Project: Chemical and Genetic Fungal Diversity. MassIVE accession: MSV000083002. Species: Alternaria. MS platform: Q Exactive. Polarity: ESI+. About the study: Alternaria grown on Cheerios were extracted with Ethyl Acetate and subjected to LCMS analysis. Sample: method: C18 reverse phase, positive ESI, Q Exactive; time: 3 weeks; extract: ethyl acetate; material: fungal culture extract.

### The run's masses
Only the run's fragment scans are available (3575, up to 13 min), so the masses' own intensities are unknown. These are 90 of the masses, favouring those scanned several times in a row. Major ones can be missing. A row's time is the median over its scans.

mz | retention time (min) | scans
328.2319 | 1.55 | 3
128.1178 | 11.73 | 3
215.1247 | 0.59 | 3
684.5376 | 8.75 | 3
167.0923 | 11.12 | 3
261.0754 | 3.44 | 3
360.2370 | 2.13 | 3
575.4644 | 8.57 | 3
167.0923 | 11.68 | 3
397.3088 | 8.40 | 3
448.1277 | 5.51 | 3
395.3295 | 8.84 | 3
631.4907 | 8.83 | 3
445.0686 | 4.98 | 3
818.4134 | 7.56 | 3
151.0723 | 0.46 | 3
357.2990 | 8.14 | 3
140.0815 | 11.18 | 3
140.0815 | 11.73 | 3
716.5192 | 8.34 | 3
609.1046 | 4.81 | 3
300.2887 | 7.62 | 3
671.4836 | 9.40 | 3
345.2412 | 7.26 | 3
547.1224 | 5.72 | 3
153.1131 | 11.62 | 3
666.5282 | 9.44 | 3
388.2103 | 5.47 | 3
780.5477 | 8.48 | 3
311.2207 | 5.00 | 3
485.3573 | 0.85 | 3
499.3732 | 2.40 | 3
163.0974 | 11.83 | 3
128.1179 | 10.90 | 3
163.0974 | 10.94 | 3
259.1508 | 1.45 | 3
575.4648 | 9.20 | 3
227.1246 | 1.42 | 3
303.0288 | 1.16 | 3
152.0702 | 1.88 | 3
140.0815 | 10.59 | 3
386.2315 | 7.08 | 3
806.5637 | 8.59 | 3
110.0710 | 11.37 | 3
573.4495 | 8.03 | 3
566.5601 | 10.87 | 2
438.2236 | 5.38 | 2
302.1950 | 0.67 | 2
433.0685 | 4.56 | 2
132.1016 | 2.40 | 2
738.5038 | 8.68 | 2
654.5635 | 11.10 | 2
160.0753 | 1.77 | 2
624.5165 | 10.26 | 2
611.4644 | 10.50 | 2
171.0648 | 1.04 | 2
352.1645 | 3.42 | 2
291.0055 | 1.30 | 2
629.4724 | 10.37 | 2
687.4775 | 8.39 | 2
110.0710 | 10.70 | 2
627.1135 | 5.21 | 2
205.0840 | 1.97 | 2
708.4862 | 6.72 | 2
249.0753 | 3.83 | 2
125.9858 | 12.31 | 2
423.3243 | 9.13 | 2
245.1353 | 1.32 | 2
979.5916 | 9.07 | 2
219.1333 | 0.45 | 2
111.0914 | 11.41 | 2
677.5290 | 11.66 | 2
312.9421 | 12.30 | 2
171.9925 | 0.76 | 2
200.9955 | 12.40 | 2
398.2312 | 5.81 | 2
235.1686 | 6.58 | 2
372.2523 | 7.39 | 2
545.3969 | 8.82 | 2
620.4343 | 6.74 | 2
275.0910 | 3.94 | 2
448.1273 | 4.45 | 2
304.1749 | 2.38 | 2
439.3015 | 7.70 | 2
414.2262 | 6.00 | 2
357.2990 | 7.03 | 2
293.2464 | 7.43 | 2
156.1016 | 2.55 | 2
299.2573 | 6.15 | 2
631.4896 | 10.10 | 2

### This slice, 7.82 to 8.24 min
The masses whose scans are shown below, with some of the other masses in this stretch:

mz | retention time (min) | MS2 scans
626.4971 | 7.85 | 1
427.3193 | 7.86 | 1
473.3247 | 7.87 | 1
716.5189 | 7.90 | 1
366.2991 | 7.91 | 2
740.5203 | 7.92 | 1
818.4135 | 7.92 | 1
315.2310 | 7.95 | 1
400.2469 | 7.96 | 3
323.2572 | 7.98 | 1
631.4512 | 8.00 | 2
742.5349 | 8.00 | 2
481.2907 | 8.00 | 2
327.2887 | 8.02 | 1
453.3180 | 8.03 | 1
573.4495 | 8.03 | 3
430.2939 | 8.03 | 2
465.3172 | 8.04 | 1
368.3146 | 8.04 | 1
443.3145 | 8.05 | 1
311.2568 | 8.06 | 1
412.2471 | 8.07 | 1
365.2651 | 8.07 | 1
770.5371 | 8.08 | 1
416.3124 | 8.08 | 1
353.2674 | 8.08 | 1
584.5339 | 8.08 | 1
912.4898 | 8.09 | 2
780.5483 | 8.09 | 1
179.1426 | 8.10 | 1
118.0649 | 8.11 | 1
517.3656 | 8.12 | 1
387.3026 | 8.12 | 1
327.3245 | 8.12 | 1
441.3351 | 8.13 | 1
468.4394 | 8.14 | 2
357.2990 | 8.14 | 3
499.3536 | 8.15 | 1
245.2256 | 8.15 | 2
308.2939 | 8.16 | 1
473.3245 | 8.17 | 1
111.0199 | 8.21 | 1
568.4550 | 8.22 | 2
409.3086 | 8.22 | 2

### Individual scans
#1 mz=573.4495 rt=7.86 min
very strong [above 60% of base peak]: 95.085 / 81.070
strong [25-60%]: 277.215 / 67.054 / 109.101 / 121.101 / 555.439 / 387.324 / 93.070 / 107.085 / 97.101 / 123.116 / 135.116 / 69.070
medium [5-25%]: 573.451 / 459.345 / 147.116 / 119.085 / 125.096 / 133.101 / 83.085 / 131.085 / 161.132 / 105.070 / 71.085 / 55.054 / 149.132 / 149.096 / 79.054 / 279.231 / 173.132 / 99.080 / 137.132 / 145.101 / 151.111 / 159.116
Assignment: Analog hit: 4,5,9,9,13,20,20-heptamethyl-24-oxahexacyclo[17.3.2.0<1,18>.0<4,17>.0<5,14>.0< 8,13>]tetracos-10-yl acetate | CC(=O)OC1CCC2(C)C(CCC3(C)C2CCC2C4C5OCC4(CCC5(C)C)CCC23C)C1(C)C | [M+H]+ | delta +88.0524 | +C4H8O2. Ion C36H61O5+, neutral C36H60O5. The link is tentative.
Peaks:
  55.054 C4H7+
  67.054 C5H7+
  69.070 C5H9+
  79.054 C6H7+
  81.070 C6H9+
  83.085 C6H11+
  93.070 C7H9+
  95.085 C7H11+
  97.101 C7H13+
  105.070 C8H9+
  107.085 C8H11+
  109.101 C8H13+
  119.085 C9H11+
  123.116 C9H15+
  131.085 C10H11+
  133.101 C10H13+
  135.116 C10H15+
  137.132 C10H17+
  145.101 C11H13+
  147.116 C11H15+
  149.132 C11H17+
  159.116 C12H15+
  161.132 C12H17+
  277.215 C18H29O2+
  279.231 C18H31O2+
  573.451 C36H61O5+ precursor

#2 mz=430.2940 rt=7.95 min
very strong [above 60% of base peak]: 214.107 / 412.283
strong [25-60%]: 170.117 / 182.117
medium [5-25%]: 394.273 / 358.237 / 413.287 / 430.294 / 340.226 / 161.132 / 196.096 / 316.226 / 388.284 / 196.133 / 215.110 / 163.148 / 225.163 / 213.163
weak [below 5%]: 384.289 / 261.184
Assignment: [M+H]+ of C26H39NO4; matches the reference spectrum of CCC(C)c1c(O)c(C(=O)C2C3C(C)CC(C)CC3C=CC2C2(C)OC2C)c(O)n1C.
Peaks:
  161.132 C12H17+
  163.148 C12H19+
  170.117 C9H16NO2+ (piece *c1c(O)c(C(C)CC)n(C)c1O)
  182.117 C10H16NO2+
  196.096 C10H14NO3+ (piece *C(=O)c1c(O)c(C(C)CC)n(C)c1O)
  196.133 C11H18NO2+
  213.163 C16H21+
  214.107 C10H16NO4+
  225.163 C17H21+
  261.184 C17H25O2+ (piece *C(=O)C1C2C(C)CC(C)CC2C=CC1C1(C)OC1C)
  316.226 C20H30NO2+
  340.226 C22H30NO2+ (C4H10O2 lost)
  358.237 C22H32NO3+ (piece *C1C=CC2CC(C)CC(C)C2C1C(=O)c1c(O)c(C(C)CC)n(C)c1O)
  384.289 C25H38NO2+ (CH2O2 lost)
  388.284 C24H38NO3+ (C2H2O lost)
  394.273 C26H36NO2+ (2 H2O lost)
  412.283 C26H38NO3+ (H2O lost)
  430.294 C26H40NO4+ precursor

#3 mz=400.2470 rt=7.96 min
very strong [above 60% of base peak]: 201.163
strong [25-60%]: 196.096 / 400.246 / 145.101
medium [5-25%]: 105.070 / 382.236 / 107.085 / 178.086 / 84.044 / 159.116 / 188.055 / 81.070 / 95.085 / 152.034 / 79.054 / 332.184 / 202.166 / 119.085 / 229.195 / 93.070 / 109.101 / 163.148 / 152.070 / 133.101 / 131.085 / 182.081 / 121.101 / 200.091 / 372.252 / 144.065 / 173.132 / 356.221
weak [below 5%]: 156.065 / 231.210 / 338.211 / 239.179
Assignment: Level 3: C24H33NO4 | [M+H]+ | Altersetin or isomer | CC=CC=CC1C=CC2CC(C)CCC2C1(C)C(O)=C1C(=O)C(C(C)O)N=C1O Ambiguous: CC=CC=CC1C=CC2CC(C)CCC2C1(C)C(=O)c1c(O)[nH]c(C(C)O)c1O fits too. Belongs to Organoheterocyclic compounds > Pyrrolines.
Peaks:
  79.054 C6H7+
  81.070 C6H9+
  84.044 C4H6NO+
  93.070 C7H9+
  95.085 C7H11+
  105.070 C8H9+
  107.085 C8H11+
  109.101 C8H13+
  119.085 C9H11+
  131.085 C10H11+
  133.101 C10H13+
  145.101 C11H13+
  152.034 C7H6NO3+
  152.070 C8H10NO2+
  156.065 C7H10NO3+
  159.116 C12H15+
  163.148 C12H19+
  173.132 C13H17+
  178.086 C10H12NO2+
  182.081 C9H12NO3+
  196.096 C10H14NO3+
  201.163 C15H21+
  332.184 C19H26NO4+ (C5H8 lost)
  338.211 C22H28NO2+ (C2H6O2 lost)
  382.236 C24H32NO3+ (H2O lost)
  400.246 C24H34NO4+ precursor

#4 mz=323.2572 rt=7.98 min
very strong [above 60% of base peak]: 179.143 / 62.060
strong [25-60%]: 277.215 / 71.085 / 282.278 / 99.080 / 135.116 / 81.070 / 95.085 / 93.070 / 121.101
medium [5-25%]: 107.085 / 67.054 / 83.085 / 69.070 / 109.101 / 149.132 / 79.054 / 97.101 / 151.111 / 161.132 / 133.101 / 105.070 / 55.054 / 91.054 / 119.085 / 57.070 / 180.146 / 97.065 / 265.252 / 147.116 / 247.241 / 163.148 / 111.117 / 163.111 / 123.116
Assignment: C20H35O3+; most likely C20H34O3 as [M+H]+. No structure assigned. (p = 0.79).
Peaks:
  55.054 C4H7+
  57.070 C4H9+
  67.054 C5H7+
  69.070 C5H9+
  71.085 C5H11+
  79.054 C6H7+
  81.070 C6H9+
  83.085 C6H11+
  91.054 C7H7+
  93.070 C7H9+
  95.085 C7H11+
  97.065 C6H9O+
  97.101 C7H13+
  99.080 C6H11O+
  105.070 C8H9+
  107.085 C8H11+
  109.101 C8H13+
  111.117 C8H15+
  119.085 C9H11+
  123.116 C9H15+
  133.101 C10H13+
  135.116 C10H15+
  147.116 C11H15+
  149.132 C11H17+
  151.111 C10H15O+
  161.132 C12H17+
  163.111 C11H15O+
  163.148 C12H19+
  179.143 C12H19O+
  247.241 C18H31+ (C2H4O3 lost)
  265.252 C18H33O+ (C2H2O2 lost)
  277.215 C18H29O2+ (C2H6O lost)

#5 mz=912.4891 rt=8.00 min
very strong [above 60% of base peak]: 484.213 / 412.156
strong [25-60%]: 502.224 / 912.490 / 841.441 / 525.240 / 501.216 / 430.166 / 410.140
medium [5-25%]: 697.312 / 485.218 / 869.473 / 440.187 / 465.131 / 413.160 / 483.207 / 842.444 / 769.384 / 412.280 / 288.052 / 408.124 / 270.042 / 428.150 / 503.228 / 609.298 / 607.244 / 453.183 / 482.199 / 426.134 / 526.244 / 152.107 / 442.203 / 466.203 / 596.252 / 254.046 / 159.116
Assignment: By mass alone: 159.116 C12H15+, 152.107 C9H14NO+. No formula scored well. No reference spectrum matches.

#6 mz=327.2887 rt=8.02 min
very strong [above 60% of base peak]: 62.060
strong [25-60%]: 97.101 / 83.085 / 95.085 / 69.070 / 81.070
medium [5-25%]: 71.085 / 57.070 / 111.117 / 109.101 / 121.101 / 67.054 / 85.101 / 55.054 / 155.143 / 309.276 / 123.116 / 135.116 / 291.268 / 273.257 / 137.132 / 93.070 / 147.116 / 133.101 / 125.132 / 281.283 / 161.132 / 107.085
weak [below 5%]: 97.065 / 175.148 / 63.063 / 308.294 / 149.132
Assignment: Ion formula C20H39O3+; adduct and structure open. (p = 0.97).
Peaks:
  55.054 C4H7+
  57.070 C4H9+
  67.054 C5H7+
  69.070 C5H9+
  71.085 C5H11+
  81.070 C6H9+
  83.085 C6H11+
  85.101 C6H13+
  93.070 C7H9+
  95.085 C7H11+
  97.065 C6H9O+
  97.101 C7H13+
  107.085 C8H11+
  109.101 C8H13+
  111.117 C8H15+
  123.116 C9H15+
  125.132 C9H17+
  133.101 C10H13+
  135.116 C10H15+
  137.132 C10H17+
  147.116 C11H15+
  149.132 C11H17+
  155.143 C10H19O+
  161.132 C12H17+
  175.148 C13H19+
  273.257 C20H33+ (3 H2O lost)
  281.283 C19H37O+ (CH2O2 lost)
  291.268 C20H35O+ (2 H2O lost)

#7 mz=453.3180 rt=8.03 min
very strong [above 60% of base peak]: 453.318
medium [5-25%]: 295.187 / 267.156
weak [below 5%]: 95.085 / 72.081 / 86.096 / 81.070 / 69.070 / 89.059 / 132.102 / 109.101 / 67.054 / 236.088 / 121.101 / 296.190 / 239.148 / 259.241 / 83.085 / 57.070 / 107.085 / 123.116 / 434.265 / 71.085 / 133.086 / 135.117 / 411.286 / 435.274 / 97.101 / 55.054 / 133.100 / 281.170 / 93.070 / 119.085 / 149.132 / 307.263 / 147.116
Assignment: By mass alone: 149.132 C11H17+, 135.117 C10H15+, 133.100 C10H13+, 133.086 C6H13O3+, 132.102 C6H14NO2+, 123.116 C9H15+, 119.085 C9H11+, 109.101 C8H13+, 107.085 C8H11+, 97.101 C7H13+, 95.085 C7H11+, 93.070 C7H9+, 89.059 C4H9O2+, 86.096 C5H12N+, 83.085 C6H11+, 81.070 C6H9+, 72.081 C4H10N+, 71.085 C5H11+, 69.070 C5H9+, 67.054 C5H7+, 57.070 C4H9+, 55.054 C4H7+. No formula scored well. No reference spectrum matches.

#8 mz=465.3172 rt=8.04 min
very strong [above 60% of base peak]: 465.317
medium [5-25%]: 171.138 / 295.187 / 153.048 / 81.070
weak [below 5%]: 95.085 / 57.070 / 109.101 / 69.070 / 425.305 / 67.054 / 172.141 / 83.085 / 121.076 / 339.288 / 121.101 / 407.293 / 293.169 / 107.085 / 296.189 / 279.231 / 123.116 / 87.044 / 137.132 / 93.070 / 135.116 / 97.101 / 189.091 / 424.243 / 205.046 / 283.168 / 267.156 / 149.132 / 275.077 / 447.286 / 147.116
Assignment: By mass alone: 171.138 C10H19O2+, 137.132 C10H17+, 135.116 C10H15+, 123.116 C9H15+, 121.076 C7H9N2+, 109.101 C8H13+, 107.085 C8H11+, 97.101 C7H13+, 95.085 C7H11+, 93.070 C7H9+, 87.044 C4H7O2+, 83.085 C6H11+, 81.070 C6H9+, 69.070 C5H9+, 67.054 C5H7+, 57.070 C4H9+. No formula scored well. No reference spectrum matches.

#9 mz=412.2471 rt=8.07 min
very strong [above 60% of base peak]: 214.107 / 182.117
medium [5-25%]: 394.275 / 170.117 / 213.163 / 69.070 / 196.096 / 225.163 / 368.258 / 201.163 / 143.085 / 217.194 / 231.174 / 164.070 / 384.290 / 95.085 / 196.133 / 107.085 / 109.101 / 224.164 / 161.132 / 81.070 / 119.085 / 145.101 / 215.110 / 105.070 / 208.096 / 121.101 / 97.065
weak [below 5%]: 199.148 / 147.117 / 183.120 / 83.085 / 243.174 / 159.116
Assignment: Ion formula probably C25H34NO4+. (p = 0.86).
Peaks:
  69.070 C5H9+
  81.070 C6H9+
  83.085 C6H11+
  95.085 C7H11+
  97.065 C6H9O+
  105.070 C8H9+
  107.085 C8H11+
  109.101 C8H13+
  119.085 C9H11+
  143.085 C11H11+
  145.101 C11H13+
  147.117 C11H15+
  159.116 C12H15+
  161.132 C12H17+
  164.070 C9H10NO2+
  170.117 C9H16NO2+
  182.117 C10H16NO2+
  196.096 C10H14NO3+
  196.133 C11H18NO2+
  199.148 C15H19+
  201.163 C15H21+
  208.096 C11H14NO3+
  213.163 C16H21+
  214.107 C10H16NO4+
  217.194 C16H25+
  224.164 C13H22NO2+
  225.163 C17H21+
  231.174 C16H23O+
  243.174 C17H23O+
  368.258 C24H34NO2+ (CO2 lost)

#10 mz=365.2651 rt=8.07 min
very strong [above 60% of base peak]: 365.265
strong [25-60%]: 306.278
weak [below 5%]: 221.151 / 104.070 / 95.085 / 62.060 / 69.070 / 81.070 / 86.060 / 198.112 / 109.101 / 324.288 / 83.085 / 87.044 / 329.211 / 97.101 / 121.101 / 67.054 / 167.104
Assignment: By mass alone: 109.101 C8H13+, 104.070 C4H10NO2+, 95.085 C7H11+, 86.060 C4H8NO+, 83.085 C6H11+, 81.070 C6H9+, 69.070 C5H9+, 62.060 C2H8NO+. No formula scored well. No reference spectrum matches.

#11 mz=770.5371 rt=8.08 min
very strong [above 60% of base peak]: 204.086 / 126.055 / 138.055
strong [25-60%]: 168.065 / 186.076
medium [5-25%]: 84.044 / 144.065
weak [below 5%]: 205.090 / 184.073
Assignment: By mass alone: 168.065 C8H10NO3+, 144.065 C6H10NO3+, 138.055 C7H8NO2+, 126.055 C6H8NO2+, 84.044 C4H6NO+. No formula scored well. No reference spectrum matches.

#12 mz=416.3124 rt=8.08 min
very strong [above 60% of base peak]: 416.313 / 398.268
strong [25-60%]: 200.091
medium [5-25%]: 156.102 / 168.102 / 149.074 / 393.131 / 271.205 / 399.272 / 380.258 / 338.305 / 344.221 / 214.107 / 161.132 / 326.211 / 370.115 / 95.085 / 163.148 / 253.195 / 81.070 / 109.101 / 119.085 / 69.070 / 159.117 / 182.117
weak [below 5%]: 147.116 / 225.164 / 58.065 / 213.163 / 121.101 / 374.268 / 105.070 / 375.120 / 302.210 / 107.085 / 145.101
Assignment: Ion formula C24H43NNaO3+; adduct and structure open. Another ion of the same compound would help confirm this. Much of the strong signal is not assigned to this ion.

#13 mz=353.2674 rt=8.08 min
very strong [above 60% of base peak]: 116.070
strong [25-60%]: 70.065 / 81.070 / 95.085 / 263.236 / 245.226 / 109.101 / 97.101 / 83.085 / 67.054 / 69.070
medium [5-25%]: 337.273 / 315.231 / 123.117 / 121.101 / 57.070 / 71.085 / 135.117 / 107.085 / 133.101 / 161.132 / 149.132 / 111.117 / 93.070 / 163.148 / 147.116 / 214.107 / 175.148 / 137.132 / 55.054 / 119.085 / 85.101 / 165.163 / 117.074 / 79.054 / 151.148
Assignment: By mass alone: 165.163 C12H21+, 163.148 C12H19+, 161.132 C12H17+, 151.148 C11H19+, 149.132 C11H17+, 147.116 C11H15+, 137.132 C10H17+, 135.117 C10H15+, 133.101 C10H13+, 123.117 C9H15+, 119.085 C9H11+, 116.070 C5H10NO2+, 111.117 C8H15+, 109.101 C8H13+, 107.085 C8H11+, 97.101 C7H13+, 95.085 C7H11+, 93.070 C7H9+, 85.101 C6H13+, 83.085 C6H11+, 81.070 C6H9+, 79.054 C6H7+, 71.085 C5H11+, 70.065 C4H8N+, 69.070 C5H9+, 67.054 C5H7+, 57.070 C4H9+, 55.054 C4H7+. No formula scored well. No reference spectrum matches.

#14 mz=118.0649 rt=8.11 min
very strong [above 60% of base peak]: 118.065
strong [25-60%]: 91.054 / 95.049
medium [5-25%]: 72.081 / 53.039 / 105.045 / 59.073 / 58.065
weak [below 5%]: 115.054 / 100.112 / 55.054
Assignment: Ion formula C8H8N+; adduct and structure open.

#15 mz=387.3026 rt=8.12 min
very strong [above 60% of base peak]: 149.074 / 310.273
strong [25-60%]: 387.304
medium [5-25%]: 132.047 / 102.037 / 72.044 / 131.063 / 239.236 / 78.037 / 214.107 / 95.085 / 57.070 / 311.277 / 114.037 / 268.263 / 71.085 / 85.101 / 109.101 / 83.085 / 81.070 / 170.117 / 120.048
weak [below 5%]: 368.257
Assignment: C21H43N2O2S+; most likely C21H42N2O2S as [M+H]+. No structure assigned. (p = 0.81).
Peaks:
  57.070 C4H9+
  71.085 C5H11+
  72.044 C3H6NO+
  78.037 C2H8NS+
  81.070 C6H9+
  83.085 C6H11+
  85.101 C6H13+
  95.085 C7H11+
  102.037 C4H8NS+
  109.101 C8H13+
  114.037 C5H8NS+
  120.048 C4H10NOS+
  131.063 C5H11N2S+
  132.047 C5H10NOS+
  149.074 C5H13N2OS+
  170.117 C9H16NO2+
  239.236 C16H31O+
  268.263 C17H34NO+
  310.273 C19H36NO2+ (C2H7NS lost)
  387.304 C21H43N2O2S+ precursor
Possible structures for C21H42N2O2S [M+H]+ (probability):
  CCCCCCCCCCCCCCCC(=O)NCCC(=O)NCCS (in silico) 0.14
  none of these 0.86

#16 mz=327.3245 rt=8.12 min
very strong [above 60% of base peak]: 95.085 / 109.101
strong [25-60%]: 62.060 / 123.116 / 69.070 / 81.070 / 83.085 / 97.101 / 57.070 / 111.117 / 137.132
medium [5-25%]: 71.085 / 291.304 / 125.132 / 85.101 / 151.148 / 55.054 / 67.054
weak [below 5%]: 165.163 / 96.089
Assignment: C21H43O2+; most likely C21H42O2 as [M+H]+. No structure assigned. (p = 0.90).
Peaks:
  55.054 C4H7+
  57.070 C4H9+
  67.054 C5H7+
  69.070 C5H9+
  71.085 C5H11+
  81.070 C6H9+
  83.085 C6H11+
  85.101 C6H13+
  95.085 C7H11+
  97.101 C7H13+
  109.101 C8H13+
  111.117 C8H15+
  123.116 C9H15+
  125.132 C9H17+
  137.132 C10H17+
  151.148 C11H19+
  165.163 C12H21+
  291.304 C21H39+ (2 H2O lost)

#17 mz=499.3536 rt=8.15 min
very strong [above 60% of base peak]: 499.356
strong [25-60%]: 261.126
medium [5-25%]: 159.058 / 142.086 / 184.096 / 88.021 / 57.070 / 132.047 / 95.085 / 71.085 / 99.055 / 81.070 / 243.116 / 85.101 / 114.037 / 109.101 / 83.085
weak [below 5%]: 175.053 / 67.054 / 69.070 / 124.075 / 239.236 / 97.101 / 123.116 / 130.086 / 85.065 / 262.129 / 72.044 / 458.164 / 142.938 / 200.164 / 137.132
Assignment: Ion formula probably C27H51N2O4S+. (p = 0.71).
Peaks:
  57.070 C4H9+
  67.054 C5H7+
  69.070 C5H9+
  71.085 C5H11+
  72.044 C3H6NO+
  81.070 C6H9+
  83.085 C6H11+
  85.065 C5H9O+
  85.101 C6H13+
  88.021 C3H6NS+
  95.085 C7H11+
  97.101 C7H13+
  99.055 C4H7N2O+
  109.101 C8H13+
  114.037 C5H8NS+
  123.116 C9H15+
  124.075 C7H10NO+
  130.086 C6H12NO2+
  132.047 C5H10NOS+
  137.132 C10H17+
  142.086 C7H12NO2+
  159.058 C6H11N2OS+
  184.096 C9H14NO3+
  200.164 C11H22NO2+
  239.236 C16H31O+
  499.356 C27H51N2O4S+ precursor

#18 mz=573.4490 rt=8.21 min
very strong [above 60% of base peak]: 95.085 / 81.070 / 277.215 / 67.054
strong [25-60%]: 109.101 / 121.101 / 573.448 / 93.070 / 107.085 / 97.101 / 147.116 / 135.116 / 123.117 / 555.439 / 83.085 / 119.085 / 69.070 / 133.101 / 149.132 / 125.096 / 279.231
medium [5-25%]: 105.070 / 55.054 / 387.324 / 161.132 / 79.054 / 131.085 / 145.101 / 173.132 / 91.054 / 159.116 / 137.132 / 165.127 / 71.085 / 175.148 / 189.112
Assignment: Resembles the [M+H]+ spectrum of 4,5,9,9,13,20,20-heptamethyl-24-oxahexacyclo[17.3.2.0<1,18>.0<4,17>.0<5,14>.0< 8,13>]tetracos-10-yl acetate (CC(=O)OC1CCC2(C)C(CCC3(C)C2CCC2C4C5OCC4(CCC5(C)C)CCC23C)C1(C)C, m/z 485.3989); the precursor differs by +C4H8O2. So [M+H]+ of C36H60O5. Treat the relationship as a lead only.
Peaks:
  55.054 C4H7+
  67.054 C5H7+
  69.070 C5H9+
  79.054 C6H7+
  81.070 C6H9+
  83.085 C6H11+
  91.054 C7H7+
  93.070 C7H9+
  95.085 C7H11+
  97.101 C7H13+
  105.070 C8H9+
  107.085 C8H11+
  109.101 C8H13+
  119.085 C9H11+
  123.117 C9H15+
  131.085 C10H11+
  133.101 C10H13+
  135.116 C10H15+
  137.132 C10H17+
  145.101 C11H13+
  147.116 C11H15+
  149.132 C11H17+
  159.116 C12H15+
  161.132 C12H17+
  175.148 C13H19+
  277.215 C18H29O2+
  279.231 C18H31O2+
  573.448 C36H61O5+ precursor

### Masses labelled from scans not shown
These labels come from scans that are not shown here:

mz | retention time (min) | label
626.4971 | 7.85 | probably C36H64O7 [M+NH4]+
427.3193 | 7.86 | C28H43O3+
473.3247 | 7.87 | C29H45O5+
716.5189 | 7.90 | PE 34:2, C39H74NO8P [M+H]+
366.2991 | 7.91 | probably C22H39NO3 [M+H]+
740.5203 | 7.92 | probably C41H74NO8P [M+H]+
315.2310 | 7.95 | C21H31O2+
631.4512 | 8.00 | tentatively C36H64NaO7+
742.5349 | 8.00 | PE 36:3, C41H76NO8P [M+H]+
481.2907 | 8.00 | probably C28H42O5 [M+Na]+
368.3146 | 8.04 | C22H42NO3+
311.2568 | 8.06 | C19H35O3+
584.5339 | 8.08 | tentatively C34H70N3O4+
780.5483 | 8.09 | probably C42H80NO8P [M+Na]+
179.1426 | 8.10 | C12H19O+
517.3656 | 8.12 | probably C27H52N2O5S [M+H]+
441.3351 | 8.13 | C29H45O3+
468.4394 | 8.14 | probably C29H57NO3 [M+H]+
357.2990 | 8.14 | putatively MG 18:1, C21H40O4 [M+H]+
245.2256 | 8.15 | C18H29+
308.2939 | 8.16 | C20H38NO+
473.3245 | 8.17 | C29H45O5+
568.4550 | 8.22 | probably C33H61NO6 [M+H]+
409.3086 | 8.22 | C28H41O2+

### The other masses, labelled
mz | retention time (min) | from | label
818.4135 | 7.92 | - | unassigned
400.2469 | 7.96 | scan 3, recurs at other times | tentatively Altersetin or an isomer, C24H33NO4 [M+H]+ (perhaps background, or a peak's tail)
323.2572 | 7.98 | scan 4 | probably C20H34O3 [M+H]+
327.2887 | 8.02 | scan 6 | C20H39O3+
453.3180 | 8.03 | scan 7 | unassigned
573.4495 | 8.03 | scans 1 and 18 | probably C36H60O5 [M+H]+
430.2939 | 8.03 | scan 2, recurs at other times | putatively CCC(C)c1c(O)c(C(=O)C2C3C(C)CC(C)CC3C=CC2C2(C)OC2C)c(O)n1C, C26H39NO4 [M+H]+ (perhaps background, or a peak's tail)
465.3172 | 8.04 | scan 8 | unassigned
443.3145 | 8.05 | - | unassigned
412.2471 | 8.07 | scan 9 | tentatively C25H34NO4+
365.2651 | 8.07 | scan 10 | unassigned
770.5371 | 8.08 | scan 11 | unassigned
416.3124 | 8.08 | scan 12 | probably C24H43NNaO3+ (the spectrum may be mixed)
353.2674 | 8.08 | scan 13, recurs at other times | unassigned (perhaps background, or a peak's tail)
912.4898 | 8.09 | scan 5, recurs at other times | unassigned (perhaps background, or a peak's tail)
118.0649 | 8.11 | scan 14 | probably C8H8N+
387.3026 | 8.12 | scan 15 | probably C21H42N2O2S [M+H]+
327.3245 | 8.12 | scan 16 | probably C21H42O2 [M+H]+
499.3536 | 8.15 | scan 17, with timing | probably [M+H-H2O]+ of the molecule that gives 517.3656 (C27H52N2O5S)
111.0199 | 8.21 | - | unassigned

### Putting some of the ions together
- At 8.12 min, 2 masses probably come from one molecule, C27H52N2O5S: 517.3656 [M+H]+ and 499.3536 [M+H-H2O]+.